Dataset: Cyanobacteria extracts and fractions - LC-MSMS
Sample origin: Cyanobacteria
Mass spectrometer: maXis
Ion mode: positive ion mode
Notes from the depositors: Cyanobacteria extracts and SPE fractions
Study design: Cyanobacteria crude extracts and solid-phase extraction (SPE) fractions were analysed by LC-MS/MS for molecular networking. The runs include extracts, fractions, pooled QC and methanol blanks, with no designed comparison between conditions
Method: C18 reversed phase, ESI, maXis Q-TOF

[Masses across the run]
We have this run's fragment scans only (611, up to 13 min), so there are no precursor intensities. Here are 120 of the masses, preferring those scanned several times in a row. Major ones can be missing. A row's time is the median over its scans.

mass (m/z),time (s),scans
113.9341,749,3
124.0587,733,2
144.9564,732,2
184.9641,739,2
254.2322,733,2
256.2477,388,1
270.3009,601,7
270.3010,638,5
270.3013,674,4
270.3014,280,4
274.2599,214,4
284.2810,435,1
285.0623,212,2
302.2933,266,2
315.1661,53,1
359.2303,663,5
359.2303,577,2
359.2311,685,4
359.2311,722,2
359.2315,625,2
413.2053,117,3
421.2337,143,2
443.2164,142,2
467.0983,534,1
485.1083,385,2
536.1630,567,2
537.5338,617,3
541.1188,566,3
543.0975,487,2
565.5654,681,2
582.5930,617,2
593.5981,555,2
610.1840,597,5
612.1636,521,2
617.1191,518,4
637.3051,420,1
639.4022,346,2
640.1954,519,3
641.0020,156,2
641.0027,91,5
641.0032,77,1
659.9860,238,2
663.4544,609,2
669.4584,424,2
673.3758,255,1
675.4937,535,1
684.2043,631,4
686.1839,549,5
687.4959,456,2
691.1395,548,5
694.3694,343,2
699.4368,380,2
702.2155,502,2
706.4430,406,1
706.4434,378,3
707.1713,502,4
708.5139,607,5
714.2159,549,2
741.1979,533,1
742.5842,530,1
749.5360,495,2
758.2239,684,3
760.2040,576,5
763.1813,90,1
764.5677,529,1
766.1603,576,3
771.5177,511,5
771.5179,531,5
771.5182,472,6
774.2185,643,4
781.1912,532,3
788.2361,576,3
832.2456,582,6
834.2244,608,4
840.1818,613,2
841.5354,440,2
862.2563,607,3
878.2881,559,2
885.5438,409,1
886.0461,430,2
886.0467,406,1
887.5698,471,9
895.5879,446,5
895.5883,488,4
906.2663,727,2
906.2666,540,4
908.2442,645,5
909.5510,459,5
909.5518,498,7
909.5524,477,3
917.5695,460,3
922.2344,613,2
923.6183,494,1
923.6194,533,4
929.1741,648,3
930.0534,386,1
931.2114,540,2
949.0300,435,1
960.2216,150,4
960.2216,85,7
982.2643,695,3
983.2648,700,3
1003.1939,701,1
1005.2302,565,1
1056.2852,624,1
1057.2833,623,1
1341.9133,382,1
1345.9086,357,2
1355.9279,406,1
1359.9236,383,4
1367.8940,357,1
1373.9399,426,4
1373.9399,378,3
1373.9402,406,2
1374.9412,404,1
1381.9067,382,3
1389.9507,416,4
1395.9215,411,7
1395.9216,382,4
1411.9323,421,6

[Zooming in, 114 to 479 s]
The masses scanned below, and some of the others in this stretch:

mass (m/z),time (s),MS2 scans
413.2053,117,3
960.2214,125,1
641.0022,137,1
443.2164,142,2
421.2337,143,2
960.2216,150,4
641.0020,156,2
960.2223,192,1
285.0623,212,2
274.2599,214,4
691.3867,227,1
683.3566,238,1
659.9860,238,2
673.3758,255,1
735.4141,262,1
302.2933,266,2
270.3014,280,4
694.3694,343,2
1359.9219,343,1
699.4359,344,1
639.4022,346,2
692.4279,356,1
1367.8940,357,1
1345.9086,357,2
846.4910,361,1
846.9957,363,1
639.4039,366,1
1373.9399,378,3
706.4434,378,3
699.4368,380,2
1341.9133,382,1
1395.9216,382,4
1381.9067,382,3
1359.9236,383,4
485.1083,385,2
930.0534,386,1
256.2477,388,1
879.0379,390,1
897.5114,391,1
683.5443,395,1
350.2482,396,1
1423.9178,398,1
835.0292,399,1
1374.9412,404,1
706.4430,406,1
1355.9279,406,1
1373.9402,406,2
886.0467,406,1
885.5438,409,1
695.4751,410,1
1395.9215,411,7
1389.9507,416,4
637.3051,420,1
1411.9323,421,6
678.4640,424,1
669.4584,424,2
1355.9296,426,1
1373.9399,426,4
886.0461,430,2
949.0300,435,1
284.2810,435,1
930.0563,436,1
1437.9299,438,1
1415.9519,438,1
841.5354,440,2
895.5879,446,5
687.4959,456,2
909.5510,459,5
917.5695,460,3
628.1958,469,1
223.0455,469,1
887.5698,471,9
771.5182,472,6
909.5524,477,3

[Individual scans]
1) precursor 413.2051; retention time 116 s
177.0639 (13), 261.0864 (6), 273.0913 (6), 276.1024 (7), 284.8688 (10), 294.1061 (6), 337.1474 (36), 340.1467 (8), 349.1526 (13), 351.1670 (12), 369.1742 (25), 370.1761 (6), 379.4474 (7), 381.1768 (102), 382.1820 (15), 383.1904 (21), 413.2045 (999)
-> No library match. No formula scored well. Losses from the precursor: CH2O to 383.1904, CH4O to 381.1768.

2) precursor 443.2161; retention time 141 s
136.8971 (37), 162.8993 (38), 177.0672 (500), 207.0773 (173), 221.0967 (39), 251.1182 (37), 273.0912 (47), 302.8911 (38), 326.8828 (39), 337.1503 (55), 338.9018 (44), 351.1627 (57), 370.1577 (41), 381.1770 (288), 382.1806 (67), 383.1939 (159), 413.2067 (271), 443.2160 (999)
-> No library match. No formula scored well. Losses from the precursor: CH2O to 413.2067, C2H4O2 to 383.1939.

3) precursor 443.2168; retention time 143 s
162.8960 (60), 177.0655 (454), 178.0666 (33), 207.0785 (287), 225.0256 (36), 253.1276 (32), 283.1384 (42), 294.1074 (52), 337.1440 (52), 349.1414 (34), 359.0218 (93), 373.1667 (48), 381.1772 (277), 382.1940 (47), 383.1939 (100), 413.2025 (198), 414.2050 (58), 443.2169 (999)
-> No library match. No formula scored well. Losses from the precursor: CH2O to 413.2025, C2H4O2 to 383.1939.

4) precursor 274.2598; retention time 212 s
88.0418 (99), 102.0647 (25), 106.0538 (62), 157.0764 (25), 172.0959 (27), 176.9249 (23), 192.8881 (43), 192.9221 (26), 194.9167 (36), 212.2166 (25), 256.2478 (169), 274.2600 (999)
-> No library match. No formula scored well. Losses from the precursor: H2O to 256.2478. Small ions: 102.0647 C3H8N3O+.

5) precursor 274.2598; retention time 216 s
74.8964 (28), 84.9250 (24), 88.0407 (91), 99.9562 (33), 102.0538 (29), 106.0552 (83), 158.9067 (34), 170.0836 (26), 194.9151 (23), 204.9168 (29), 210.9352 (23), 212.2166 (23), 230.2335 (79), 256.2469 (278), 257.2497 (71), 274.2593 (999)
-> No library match. No formula scored well. Losses from the precursor: H2O to 256.2469.

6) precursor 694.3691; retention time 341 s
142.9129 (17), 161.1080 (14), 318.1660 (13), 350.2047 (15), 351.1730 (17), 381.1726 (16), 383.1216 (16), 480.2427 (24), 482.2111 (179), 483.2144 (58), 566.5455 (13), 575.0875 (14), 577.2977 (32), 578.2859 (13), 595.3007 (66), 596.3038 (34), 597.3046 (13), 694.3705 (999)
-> [M+Na]+ of C36H53N3O9, probably palmyramide A, CCCC1OC(=O)C(C(C)C)N=C(O)C(C(C)C)N(C)C(=O)C2CCCN2C(=O)C(Cc2ccccc2)OC(=O)C(C)OC(=O)C1(C)C. (p = 0.71).
Assigned peaks:
  m/z 161.1080 C10H13N2+
  m/z 694.3705 C36H53N3NaO9+ (precursor)
Chance of each structure for C36H53N3O9 [M+Na]+:
  palmyramide A, CCCC1OC(=O)C(C(C)C)N=C(O)C(C(C)C)N(C)C(=O)C2CCCN2C(=O)C(Cc2ccccc2)OC(=O)C(C)OC(=O)C1(C)C, p=71%
  something else, p=29%

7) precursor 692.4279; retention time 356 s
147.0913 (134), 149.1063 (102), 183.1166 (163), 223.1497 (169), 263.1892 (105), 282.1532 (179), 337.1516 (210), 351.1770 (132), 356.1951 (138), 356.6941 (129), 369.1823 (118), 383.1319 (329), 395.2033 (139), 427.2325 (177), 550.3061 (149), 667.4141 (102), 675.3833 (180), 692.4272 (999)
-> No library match. Tentative formulas, best first: C40H58N3O7+, score 0.09.

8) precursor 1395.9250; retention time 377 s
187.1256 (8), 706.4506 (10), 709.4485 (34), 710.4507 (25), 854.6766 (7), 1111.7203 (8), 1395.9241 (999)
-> Ion formula C74H132NaO22+; adduct and structure open. This ion alone may not settle the call.

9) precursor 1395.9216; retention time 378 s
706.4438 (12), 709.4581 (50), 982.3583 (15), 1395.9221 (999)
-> Ion formula C74H132NaO22+; adduct and structure open. This ion alone may not settle the call.

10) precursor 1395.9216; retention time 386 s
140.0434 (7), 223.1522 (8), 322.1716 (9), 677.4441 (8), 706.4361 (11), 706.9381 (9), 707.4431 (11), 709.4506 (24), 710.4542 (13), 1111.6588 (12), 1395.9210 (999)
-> Ion formula C74H132NaO22+; adduct and structure open. This ion alone may not settle the call.

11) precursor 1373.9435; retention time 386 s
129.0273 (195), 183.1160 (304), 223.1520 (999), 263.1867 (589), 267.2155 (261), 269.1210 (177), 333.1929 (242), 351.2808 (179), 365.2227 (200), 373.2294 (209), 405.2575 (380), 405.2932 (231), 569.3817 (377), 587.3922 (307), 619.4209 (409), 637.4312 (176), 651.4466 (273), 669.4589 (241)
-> [M+H]+ of C74H132O22, probably Symplocolide A, COC1CC(O)CC(=O)OC(C(C)C(O)C(C)CCC2CC(OC)CC(C)O2)C(C)C(O)CC(O)C(C)C(OC)CC2CC=CC(CC(OC)CC(O)CC(=O)OC(C(C)C(O)C(C)CCC3CC(OC)CC(C)O3)C(C)C(O)CC(O)C(C)C(OC)CC3CC=CC(C1)O3)O2. Some main peaks are unassigned, so the spectrum may be mixed.

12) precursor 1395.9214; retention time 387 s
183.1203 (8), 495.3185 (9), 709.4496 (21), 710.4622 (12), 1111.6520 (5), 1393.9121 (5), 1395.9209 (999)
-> Comes out with scan 11, and the two masses fit one molecule, C74H132O22, as [M+H]+ there and [M+Na]+ here. That would make the ion C74H132NaO22+.

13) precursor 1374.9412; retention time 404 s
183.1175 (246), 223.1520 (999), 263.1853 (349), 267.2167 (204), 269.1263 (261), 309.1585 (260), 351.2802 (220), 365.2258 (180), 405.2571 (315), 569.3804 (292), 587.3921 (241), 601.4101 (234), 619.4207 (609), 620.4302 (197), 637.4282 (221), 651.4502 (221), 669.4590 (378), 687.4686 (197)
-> Ion formula C74H133O22+; adduct and structure open. The selected precursor is its M+1 isotope peak.

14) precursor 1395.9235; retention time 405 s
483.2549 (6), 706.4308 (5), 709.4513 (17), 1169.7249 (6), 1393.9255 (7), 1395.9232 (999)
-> Ion formula C74H132NaO22+; adduct and structure open. This ion alone may not settle the call.

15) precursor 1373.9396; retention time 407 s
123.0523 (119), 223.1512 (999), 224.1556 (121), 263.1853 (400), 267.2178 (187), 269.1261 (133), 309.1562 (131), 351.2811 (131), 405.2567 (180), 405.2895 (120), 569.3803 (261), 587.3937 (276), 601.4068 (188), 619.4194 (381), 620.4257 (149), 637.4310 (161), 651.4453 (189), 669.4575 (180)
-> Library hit: Symplocolide A; C74H132O22; [M+H]+; COC1CC(O)CC(=O)OC(C(C)C(O)C(C)CCC2CC(OC)CC(C)O2)C(C)C(O)CC(O)C(C)C(OC)CC2CC=CC(CC(OC)CC(O)CC(=O)OC(C(C)C(O)C(C)CCC3CC(OC)CC(C)O3)C(C)C(O)CC(O)C(C)C(OC)CC3CC=CC(C1)O3)O2. Class: Phenylpropanoids and polyketides / Macrolides and analogues.
Assigned peaks:
  m/z 263.1853 C13H27O5+
  m/z 309.1562 C13H25O8+
  m/z 405.2567 C31H33+

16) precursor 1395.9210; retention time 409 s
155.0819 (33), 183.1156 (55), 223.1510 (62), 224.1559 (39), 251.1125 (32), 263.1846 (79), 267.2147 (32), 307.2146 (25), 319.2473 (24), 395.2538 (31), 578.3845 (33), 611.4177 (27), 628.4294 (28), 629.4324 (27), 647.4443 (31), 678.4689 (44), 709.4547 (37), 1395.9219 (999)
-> Appears at about the same time as scan 15, and the two masses fit one molecule, C74H132O22, as [M+H]+ there and [M+Na]+ here. That would make the ion C74H132NaO22+.

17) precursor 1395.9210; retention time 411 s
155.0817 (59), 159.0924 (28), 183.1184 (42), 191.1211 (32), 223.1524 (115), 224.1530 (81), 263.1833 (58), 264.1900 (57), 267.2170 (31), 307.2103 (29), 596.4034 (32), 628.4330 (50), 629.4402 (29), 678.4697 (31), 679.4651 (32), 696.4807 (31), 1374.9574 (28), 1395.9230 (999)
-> Appears at about the same time as scan 15, and the two masses fit one molecule, C74H132O22, as [M+H]+ there and [M+Na]+ here. The ion is then C74H132NaO22+.

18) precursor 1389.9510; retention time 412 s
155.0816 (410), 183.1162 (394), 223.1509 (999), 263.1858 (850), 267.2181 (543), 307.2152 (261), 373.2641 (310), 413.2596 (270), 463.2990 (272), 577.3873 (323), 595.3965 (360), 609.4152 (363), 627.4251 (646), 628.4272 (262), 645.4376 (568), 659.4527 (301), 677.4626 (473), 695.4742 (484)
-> Ion formula C78H133O20+; adduct and structure open. Some main peaks are unassigned, so the spectrum may be mixed.

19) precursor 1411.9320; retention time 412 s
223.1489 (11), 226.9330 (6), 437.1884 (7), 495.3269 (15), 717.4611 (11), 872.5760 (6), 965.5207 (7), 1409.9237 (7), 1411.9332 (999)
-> Best ion formula, uncertain: C78H132NaO20+. This scan alone may not settle the call. (p = 0.81).
Assigned peaks:
  m/z 223.1489 C17H19+
  m/z 1411.9332 C78H132NaO20+ (precursor)

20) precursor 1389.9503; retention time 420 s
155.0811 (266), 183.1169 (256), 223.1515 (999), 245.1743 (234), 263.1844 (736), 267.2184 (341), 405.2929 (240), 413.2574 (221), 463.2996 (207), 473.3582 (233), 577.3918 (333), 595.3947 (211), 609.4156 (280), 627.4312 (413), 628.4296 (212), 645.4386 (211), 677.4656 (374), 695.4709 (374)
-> Ion formula C78H133O20+; adduct and structure open. Some main peaks are unassigned, so the spectrum may be mixed.

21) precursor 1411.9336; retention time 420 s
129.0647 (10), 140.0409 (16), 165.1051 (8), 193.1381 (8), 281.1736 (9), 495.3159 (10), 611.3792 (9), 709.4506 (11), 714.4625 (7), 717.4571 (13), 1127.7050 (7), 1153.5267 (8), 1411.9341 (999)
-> Best ion formula, uncertain: C78H132NaO20+. This scan alone may not settle the call.

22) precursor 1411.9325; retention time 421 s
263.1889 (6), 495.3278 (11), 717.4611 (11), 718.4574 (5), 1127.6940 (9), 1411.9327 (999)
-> Best ion formula, uncertain: C78H132NaO20+. This scan alone may not settle the call.

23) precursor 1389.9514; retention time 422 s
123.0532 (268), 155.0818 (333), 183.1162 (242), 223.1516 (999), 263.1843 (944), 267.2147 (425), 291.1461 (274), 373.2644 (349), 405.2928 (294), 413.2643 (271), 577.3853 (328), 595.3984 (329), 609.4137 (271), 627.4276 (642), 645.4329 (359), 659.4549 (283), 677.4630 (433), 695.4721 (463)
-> Tentatively COC1CC(C)OC(CCC(C)C(O)C(C)C2OC(=O)C=CC(C)=CCC(O)CC3C=CCC(CC(OC)C(C)C(O)CC(O)C(C)C(O)C(C)C(C(C)CCC4CC(OC)CC(C)O4)OC(=O)C=CC(C)=CCC(O)CC4C=CCC(CC(OC)C(C)C(O)CC(O)C2C)O4)O3)C1 or a related isomer (C78H132O20, [M+H]+). Some main peaks are unassigned, so the spectrum may be mixed.

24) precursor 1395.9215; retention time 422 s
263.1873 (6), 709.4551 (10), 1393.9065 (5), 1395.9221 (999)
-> This mass peaks at the same time as that of scan 15, and together they fit one molecule, C74H132O22, as [M+H]+ there and [M+Na]+ here. The ion is then C74H132NaO22+.

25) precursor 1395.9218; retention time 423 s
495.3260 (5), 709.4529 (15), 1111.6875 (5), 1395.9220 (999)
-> This mass peaks at the same time as that of scan 15, and the two masses fit one molecule, C74H132O22, as [M+H]+ there and [M+Na]+ here. The ion is then C74H132NaO22+.

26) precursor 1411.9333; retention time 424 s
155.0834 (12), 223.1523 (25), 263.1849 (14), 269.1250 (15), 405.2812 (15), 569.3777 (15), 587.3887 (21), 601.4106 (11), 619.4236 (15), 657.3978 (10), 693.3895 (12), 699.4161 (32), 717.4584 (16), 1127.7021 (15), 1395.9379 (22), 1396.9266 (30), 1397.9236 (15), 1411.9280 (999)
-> Best ion formula, uncertain: C78H132NaO20+. This scan alone may not settle the call.

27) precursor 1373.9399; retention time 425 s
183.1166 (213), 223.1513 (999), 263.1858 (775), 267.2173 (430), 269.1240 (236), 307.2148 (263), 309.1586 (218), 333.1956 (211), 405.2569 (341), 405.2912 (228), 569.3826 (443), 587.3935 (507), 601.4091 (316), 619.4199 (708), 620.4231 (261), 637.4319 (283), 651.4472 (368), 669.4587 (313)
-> C74H132O22, seen as [M+H]+. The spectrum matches Symplocolide A, COC1CC(O)CC(=O)OC(C(C)C(O)C(C)CCC2CC(OC)CC(C)O2)C(C)C(O)CC(O)C(C)C(OC)CC2CC=CC(CC(OC)CC(O)CC(=O)OC(C(C)C(O)C(C)CCC3CC(OC)CC(C)O3)C(C)C(O)CC(O)C(C)C(OC)CC3CC=CC(C1)O3)O2 (MSI level 2).
Assigned peaks:
  m/z 183.1166 C14H15+
  m/z 263.1858 C13H27O5+
  m/z 269.1240 C10H21O8+
  m/z 405.2569 C31H33+

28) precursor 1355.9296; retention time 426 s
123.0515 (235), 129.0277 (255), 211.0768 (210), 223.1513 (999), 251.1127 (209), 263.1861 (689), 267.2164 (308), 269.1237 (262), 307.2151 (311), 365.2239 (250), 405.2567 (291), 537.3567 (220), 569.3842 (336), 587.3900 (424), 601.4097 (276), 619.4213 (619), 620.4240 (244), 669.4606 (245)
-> Comes out with scan 27, and the two masses fit one molecule, C74H132O22, as [M+H]+ there and [M+H-H2O]+ here. That would make the ion C74H131O21+.

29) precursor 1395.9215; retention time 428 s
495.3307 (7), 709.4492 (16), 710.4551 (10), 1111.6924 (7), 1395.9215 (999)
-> This mass peaks at the same time as that of scan 15, and the two masses fit one molecule, C74H132O22, as [M+H]+ there and [M+Na]+ here. The ion is then C74H132NaO22+.

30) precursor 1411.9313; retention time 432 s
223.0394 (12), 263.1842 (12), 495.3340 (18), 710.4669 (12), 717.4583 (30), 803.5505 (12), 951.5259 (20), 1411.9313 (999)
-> Best ion formula, uncertain: C78H132NaO20+. This scan alone may not settle the call. (p = 0.77).
Assigned peaks:
  m/z 263.1842 C13H27O5+
  m/z 1411.9313 C78H132NaO20+ (precursor)

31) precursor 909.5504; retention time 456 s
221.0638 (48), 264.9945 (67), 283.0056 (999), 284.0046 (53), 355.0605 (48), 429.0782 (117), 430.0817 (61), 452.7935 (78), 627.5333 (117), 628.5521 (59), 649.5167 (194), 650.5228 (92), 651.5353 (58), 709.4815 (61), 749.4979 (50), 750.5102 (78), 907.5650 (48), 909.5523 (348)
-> A weak lead: PI 38:4, C47H83O13P, [M+Na]+. (p = 0.56)

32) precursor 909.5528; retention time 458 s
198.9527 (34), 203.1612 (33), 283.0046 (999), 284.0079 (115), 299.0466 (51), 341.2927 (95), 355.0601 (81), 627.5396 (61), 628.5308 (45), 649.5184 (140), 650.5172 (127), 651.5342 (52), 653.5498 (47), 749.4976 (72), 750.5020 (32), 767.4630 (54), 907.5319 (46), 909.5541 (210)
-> A weak lead: PI 38:4, C47H83O13P, [M+Na]+. This ion alone may not settle the call. (p = 0.64)

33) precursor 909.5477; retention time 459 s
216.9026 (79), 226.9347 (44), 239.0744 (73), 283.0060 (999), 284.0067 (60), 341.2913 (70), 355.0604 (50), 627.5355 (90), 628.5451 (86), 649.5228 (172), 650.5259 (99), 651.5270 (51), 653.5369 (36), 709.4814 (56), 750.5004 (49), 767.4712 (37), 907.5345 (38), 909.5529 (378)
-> A weak lead: PI 38:4, C47H83O13P, [M+Na]+. This ion alone may not settle the call. (p = 0.65).
Assigned peaks:
  m/z 239.0744 C8H15O8+
  m/z 909.5529 C47H83NaO13P+ (precursor)

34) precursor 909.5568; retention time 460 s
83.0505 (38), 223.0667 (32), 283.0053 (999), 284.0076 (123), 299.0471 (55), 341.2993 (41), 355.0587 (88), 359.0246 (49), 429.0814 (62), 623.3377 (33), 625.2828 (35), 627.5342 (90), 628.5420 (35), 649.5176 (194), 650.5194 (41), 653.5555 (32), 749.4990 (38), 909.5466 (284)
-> A weak lead: PI 38:4, C47H83O13P, [M+Na]+. This ion alone may not settle the call. (p = 0.61)

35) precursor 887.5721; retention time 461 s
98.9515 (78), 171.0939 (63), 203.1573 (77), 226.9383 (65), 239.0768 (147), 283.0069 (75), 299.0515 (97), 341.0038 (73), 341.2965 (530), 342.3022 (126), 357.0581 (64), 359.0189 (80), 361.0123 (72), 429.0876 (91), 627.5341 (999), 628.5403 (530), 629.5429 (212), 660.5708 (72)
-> Probably PI 38:4, C47H83O13P, as [M+H]+. (p = 0.74).
Assigned peaks:
  m/z 239.0768 C8H15O8+
  m/z 341.0038 C13H10O9P+
  m/z 627.5341 C41H71O4+

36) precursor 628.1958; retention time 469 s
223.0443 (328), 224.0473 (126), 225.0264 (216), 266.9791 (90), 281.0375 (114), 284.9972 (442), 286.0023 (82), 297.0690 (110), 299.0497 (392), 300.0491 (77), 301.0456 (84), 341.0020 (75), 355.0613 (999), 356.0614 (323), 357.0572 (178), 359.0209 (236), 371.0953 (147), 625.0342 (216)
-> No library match. Tentative formulas, best first: C27H34NO16+, score 0.12.

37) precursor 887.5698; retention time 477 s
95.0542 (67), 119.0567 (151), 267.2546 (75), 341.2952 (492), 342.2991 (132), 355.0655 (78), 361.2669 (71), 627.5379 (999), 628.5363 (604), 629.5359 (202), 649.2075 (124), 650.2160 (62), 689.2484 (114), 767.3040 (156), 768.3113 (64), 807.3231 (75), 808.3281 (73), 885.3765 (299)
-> Probably PI 38:4, C47H83O13P, as [M+H]+. (p = 0.74).
Assigned peaks:
  m/z 627.5379 C41H71O4+

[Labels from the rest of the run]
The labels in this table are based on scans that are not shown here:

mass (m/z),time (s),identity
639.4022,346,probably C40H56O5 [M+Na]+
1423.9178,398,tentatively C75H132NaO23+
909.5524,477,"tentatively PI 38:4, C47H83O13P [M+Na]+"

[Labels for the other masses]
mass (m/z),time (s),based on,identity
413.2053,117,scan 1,unknown
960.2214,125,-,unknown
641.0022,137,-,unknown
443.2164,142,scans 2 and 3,unknown
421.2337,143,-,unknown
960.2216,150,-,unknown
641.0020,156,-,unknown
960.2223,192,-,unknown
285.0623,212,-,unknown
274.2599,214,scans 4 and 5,unknown
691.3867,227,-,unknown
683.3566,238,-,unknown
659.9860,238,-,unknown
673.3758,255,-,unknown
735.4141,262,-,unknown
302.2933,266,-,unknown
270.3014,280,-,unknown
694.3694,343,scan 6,"likely palmyramide A, C36H53N3O9 [M+Na]+"
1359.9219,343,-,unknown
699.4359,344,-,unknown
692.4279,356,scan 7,unknown
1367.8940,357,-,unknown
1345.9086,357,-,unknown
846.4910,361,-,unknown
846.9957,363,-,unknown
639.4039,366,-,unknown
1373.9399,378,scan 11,"likely Symplocolide A, C74H132O22 [M+H]+ (the spectrum may be mixed)"
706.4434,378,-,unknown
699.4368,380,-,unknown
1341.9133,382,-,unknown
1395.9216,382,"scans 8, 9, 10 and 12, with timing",probably [M+Na]+ of the molecule that gives 1373.9399 (likely Symplocolide A)
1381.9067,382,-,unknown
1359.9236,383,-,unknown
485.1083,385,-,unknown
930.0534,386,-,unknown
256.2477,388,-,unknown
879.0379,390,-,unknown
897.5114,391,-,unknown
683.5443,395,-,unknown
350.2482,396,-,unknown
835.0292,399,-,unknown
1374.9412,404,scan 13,perhaps an isotope peak of C74H133O22+
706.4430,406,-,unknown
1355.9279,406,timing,probably [M+H-H2O]+ of the molecule that gives 1373.9402 (putatively Symplocolide A)
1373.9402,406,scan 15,"putatively Symplocolide A, C74H132O22 [M+H]+"
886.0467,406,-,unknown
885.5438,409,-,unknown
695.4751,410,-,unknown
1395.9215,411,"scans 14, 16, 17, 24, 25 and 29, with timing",probably [M+Na]+ of the molecule that gives 1373.9402 (putatively Symplocolide A)
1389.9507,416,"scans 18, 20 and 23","tentatively COC1CC(C)OC(CCC(C)C(O)C(C)C2OC(=O)C=CC(C)=CCC(O)CC3C=CCC(CC(OC)C(C)C(O)CC(O)C(C)C(O)C(C)C(C(C)CCC4CC(OC)CC(C)O4)OC(=O)C=CC(C)=CCC(O)CC4C=CCC(CC(OC)C(C)C(O)CC(O)C2C)O4)O3)C1 or an isomer, C78H132O20 [M+H]+ (the spectrum may be mixed)"
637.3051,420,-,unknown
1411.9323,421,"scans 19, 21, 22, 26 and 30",tentatively C78H132NaO20+
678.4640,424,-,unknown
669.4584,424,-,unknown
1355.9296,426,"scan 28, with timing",probably [M+H-H2O]+ of the molecule that gives 1373.9399 (putatively Symplocolide A)
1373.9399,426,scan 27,"putatively Symplocolide A, C74H132O22 [M+H]+"
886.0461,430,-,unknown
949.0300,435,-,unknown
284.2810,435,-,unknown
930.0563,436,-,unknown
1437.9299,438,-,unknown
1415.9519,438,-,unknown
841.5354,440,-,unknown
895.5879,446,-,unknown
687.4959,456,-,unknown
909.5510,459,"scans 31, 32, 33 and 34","tentatively PI 38:4, C47H83O13P [M+Na]+"
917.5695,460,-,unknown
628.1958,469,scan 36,unknown
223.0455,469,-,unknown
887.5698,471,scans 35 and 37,"likely PI 38:4, C47H83O13P [M+H]+"
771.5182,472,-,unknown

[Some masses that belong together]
- At 378 s, 2 masses probably come from one molecule, likely Symplocolide A (C74H132O22): 1373.9399 [M+H]+ and 1395.9216 [M+Na]+.
- At 406 s, 3 masses probably come from one molecule, putatively Symplocolide A (C74H132O22): 1373.9402 [M+H]+, 1395.9215 [M+Na]+ and 1355.9279 [M+H-H2O]+.
- At 426 s, 2 masses probably come from one molecule, putatively Symplocolide A (C74H132O22): 1373.9399 [M+H]+ and 1355.9296 [M+H-H2O]+.